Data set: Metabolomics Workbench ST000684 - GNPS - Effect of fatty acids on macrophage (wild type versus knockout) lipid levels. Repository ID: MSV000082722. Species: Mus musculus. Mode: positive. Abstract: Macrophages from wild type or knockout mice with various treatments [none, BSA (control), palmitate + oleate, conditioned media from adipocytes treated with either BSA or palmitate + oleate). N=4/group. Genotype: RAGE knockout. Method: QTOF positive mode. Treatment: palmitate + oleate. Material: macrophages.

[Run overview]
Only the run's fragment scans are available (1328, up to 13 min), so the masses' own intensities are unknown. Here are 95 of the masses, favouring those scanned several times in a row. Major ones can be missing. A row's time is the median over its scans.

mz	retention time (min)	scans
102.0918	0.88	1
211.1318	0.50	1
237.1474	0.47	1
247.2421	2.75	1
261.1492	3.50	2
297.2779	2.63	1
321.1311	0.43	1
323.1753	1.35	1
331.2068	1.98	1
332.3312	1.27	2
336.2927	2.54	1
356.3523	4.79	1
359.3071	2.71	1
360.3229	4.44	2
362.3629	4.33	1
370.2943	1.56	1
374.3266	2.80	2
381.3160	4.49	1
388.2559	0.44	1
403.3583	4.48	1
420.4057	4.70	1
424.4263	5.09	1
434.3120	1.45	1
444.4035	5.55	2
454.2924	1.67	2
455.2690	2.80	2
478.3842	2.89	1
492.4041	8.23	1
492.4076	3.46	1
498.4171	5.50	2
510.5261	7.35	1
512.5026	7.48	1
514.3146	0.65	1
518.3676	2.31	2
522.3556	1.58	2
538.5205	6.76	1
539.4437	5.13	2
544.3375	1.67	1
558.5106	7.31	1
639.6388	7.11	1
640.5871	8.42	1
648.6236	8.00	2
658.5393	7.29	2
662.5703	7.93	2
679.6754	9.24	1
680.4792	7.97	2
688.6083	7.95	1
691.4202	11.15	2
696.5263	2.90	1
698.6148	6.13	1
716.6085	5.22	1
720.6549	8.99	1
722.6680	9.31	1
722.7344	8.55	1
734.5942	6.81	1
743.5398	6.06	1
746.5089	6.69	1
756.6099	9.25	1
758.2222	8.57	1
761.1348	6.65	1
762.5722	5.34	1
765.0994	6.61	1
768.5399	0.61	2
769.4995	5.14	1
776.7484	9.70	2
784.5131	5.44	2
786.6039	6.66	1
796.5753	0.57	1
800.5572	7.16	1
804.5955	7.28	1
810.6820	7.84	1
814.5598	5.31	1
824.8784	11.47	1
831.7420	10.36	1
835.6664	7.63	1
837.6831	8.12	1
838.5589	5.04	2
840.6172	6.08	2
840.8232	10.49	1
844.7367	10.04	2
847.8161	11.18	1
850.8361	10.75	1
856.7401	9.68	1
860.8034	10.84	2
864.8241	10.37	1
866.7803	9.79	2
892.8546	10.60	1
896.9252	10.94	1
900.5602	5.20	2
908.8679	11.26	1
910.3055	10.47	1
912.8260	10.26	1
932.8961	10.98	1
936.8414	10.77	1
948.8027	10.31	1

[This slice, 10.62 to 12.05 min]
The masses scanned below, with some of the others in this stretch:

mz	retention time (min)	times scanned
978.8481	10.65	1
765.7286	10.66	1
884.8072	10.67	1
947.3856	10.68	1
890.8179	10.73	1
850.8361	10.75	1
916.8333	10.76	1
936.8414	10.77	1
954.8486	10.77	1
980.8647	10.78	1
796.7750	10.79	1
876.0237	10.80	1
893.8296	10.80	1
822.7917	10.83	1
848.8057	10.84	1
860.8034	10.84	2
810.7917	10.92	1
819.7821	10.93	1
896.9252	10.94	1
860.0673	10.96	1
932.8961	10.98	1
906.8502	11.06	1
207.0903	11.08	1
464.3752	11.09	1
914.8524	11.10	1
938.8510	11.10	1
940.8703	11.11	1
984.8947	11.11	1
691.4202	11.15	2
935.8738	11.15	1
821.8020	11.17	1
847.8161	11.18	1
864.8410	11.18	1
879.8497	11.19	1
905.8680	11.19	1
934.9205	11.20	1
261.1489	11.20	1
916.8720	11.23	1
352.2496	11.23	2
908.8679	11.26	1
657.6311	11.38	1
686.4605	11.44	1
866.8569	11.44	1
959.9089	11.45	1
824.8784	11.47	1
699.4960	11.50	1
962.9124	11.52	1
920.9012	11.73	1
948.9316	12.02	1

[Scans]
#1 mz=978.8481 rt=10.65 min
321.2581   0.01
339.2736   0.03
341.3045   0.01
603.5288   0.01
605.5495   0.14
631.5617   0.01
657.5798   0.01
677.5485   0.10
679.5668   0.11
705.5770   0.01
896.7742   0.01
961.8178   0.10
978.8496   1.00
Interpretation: Assigned ions: 961.8178 C63H109O6+, 679.5668 C45H75O4+, 677.5485 C45H73O4+, 605.5495 C39H73O4+. Level 3: TG 60:7 | C63H108O6 | [M+NH4]+. Only the total of carbons and double bonds is known.

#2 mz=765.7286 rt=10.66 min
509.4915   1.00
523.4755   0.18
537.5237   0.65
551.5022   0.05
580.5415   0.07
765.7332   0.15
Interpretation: Fragment formulas: 551.5022 C35H67O4+, 537.5237 C35H69O3+, 523.4755 C33H63O4+, 509.4915 C33H65O3+. Tentative composition C49H97O5+.

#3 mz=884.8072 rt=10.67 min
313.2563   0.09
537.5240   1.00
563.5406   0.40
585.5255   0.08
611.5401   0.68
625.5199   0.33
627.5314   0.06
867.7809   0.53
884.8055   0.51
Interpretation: Fragment formulas: 867.7809 C57H103O5+, 611.5401 C41H71O3+, 537.5240 C35H69O3+. C57H106NO5+; most likely C57H102O5 as [M+NH4]+. No structure assigned. Likely class: Glycerolipids.

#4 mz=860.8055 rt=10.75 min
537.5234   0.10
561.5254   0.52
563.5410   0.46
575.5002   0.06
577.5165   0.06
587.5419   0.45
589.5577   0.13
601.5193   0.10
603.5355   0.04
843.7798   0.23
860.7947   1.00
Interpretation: Assigned ions: 843.7798 C55H103O5+, 587.5419 C39H71O3+, 563.5410 C37H71O3+, 561.5254 C37H69O3+. C55H106NO5+; most likely C55H102O5 as [M+NH4]+. No structure assigned. Likely class: Glycerolipids.

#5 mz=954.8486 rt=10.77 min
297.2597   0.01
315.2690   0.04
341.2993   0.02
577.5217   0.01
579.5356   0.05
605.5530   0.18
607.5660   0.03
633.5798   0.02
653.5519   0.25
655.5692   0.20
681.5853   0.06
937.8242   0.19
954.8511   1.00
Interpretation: Fragment formulas: 937.8242 C61H109O6+, 681.5853 C45H77O4+, 655.5692 C43H75O4+, 653.5519 C43H73O4+. Composition C61H112NO6+; not identified further. Likely class: Glycerolipids.

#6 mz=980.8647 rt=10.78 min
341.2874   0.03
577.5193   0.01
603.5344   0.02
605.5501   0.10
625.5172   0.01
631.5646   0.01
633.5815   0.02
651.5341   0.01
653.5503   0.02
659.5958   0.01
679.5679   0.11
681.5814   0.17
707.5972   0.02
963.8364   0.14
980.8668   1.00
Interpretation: Fragment formulas: 963.8364 C63H111O6+, 707.5972 C47H79O4+, 681.5814 C45H77O4+, 679.5679 C45H75O4+, 633.5815 C41H77O4+, 605.5501 C39H73O4+. triacylglycerol; TG 60:6; C63H110O6; [M+NH4]+.

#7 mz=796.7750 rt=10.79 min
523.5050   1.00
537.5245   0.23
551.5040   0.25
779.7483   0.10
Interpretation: Assigned ions: 779.7483 C50H99O5+, 537.5245 C35H69O3+, 523.5050 C34H67O3+. C50H102NO5+; most likely C50H98O5 as [M+NH4]+. No structure assigned. Likely class: Glycerolipids.

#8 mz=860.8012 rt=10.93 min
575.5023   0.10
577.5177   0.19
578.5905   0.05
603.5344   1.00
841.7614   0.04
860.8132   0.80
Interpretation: Fragment formulas: 603.5344 C39H71O4+, 578.5905 C38H76NO2+, 577.5177 C37H69O4+, 575.5023 C37H67O4+. C55H106NO5+; most likely C55H102O5 as [M+NH4]+. No structure assigned. Likely class: Glycerolipids.

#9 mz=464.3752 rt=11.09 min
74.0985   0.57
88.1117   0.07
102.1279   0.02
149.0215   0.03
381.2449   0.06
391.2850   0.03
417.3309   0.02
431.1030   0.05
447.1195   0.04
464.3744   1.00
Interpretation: Tentative composition C28H50NO4+. This scan alone may not settle the call.

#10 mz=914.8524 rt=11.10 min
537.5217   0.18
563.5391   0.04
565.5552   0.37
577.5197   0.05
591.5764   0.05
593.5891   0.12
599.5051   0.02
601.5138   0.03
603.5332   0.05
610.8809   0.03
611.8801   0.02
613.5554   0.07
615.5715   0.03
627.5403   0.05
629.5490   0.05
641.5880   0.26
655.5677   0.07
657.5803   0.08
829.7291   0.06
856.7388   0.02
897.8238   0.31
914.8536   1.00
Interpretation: Assigned product ions: 897.8238 C59H109O5+, 641.5880 C43H77O3+, 565.5552 C37H73O3+, 537.5217 C35H69O3+. Composition C59H112NO5+; not identified further. Likely class: Glycerolipids.

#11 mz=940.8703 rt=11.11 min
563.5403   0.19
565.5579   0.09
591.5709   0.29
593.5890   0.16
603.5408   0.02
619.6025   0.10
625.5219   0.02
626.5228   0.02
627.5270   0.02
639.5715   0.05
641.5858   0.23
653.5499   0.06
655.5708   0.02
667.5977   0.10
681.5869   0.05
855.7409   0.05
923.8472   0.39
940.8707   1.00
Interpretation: Assigned product ions: 923.8472 C61H111O5+, 641.5858 C43H77O3+, 591.5709 C39H75O3+. Composition C61H114NO5+; not identified further.

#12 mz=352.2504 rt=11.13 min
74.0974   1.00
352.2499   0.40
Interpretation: Composition C20H34NO4+; not identified further.

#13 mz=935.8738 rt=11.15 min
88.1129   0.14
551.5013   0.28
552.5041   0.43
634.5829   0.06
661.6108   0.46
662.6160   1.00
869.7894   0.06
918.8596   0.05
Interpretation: Composition C58H115N2O6+; not identified further. Another ion of the same compound would help confirm this.

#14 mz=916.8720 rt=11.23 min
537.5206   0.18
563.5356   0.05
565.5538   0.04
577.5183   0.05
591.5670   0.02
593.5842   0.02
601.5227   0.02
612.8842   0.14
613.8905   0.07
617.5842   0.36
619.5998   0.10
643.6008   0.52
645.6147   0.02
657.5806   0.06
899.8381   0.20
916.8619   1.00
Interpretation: C59H114NO5+; most likely C59H110O5 as [M+NH4]+. No structure assigned. Likely class: Glycerolipids.

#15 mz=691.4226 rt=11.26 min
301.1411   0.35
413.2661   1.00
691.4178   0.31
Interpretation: Tentative composition C40H60NaO8+. This scan alone may not settle the call.

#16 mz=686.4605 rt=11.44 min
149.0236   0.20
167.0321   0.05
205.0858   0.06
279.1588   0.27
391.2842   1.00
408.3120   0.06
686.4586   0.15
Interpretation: Tentative composition C40H64NO8+. Another ion of the same compound would help confirm this.

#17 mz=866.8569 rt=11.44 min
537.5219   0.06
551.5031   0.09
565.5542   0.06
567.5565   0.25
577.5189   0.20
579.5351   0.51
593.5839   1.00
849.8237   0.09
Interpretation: Assigned ions: 849.8237 C55H109O5+, 593.5839 C39H77O3+, 565.5542 C37H73O3+, 537.5219 C35H69O3+. Composition C55H112NO5+; not identified further. Likely class: Glycerolipids.

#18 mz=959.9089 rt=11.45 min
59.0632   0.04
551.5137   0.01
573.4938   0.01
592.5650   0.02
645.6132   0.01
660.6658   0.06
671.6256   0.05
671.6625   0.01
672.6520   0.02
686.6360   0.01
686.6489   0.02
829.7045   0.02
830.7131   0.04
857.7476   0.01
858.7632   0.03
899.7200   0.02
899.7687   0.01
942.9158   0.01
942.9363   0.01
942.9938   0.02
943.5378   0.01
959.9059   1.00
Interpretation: Composition C61H119N2O5+; not identified further. Another ion of the same compound would help confirm this.

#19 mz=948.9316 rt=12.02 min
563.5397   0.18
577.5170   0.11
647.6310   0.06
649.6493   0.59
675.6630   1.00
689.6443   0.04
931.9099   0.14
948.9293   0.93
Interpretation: Tentative composition C61H122NO5+.

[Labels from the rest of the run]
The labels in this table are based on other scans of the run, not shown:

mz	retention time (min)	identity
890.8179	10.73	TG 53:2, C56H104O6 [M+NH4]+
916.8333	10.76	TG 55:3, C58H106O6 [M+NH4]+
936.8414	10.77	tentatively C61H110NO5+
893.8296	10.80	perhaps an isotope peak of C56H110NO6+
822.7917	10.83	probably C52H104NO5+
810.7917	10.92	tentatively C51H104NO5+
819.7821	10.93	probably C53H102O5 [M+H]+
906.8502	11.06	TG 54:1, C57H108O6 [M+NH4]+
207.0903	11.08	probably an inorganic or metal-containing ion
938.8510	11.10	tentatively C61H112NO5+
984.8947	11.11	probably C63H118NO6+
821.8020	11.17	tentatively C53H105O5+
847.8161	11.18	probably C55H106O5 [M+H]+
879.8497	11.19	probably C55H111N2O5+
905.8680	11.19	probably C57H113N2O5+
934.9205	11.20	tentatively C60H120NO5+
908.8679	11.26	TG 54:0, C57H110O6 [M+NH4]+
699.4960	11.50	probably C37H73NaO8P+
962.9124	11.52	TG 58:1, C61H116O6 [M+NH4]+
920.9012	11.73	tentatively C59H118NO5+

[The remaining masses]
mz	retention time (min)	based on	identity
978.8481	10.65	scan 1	TG 60:7, C63H108O6 [M+NH4]+
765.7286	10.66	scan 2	tentatively C49H97O5+
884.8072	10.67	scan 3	probably C57H102O5 [M+NH4]+
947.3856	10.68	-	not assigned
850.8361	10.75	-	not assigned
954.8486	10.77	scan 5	C61H112NO6+
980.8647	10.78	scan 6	TG 60:6, C63H110O6 [M+NH4]+
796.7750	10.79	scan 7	probably C50H98O5 [M+NH4]+
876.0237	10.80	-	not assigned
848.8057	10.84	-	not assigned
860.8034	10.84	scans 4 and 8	probably C55H102O5 [M+NH4]+
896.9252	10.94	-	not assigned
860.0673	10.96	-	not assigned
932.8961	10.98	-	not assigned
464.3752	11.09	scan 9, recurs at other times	tentatively C28H50NO4+ (perhaps background, or a peak's tail)
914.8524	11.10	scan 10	C59H112NO5+
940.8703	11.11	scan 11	C61H114NO5+
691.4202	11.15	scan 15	tentatively C40H60NaO8+
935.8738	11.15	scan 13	probably C58H115N2O6+
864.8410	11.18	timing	probably [M+NH4]+ of the molecule that gives 847.8161 (C55H106O5)
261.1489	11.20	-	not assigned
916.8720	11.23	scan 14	probably C59H110O5 [M+NH4]+
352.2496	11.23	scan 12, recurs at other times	C20H34NO4+ (perhaps background, or a peak's tail)
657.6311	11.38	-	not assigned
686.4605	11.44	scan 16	tentatively C40H64NO8+
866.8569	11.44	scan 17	C55H112NO5+
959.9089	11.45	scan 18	probably C61H119N2O5+
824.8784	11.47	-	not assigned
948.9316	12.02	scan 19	tentatively C61H122NO5+

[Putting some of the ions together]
- At 11.18 min, 2 masses probably come from one molecule, C55H106O5: 847.8161 [M+H]+ and 864.8410 [M+NH4]+.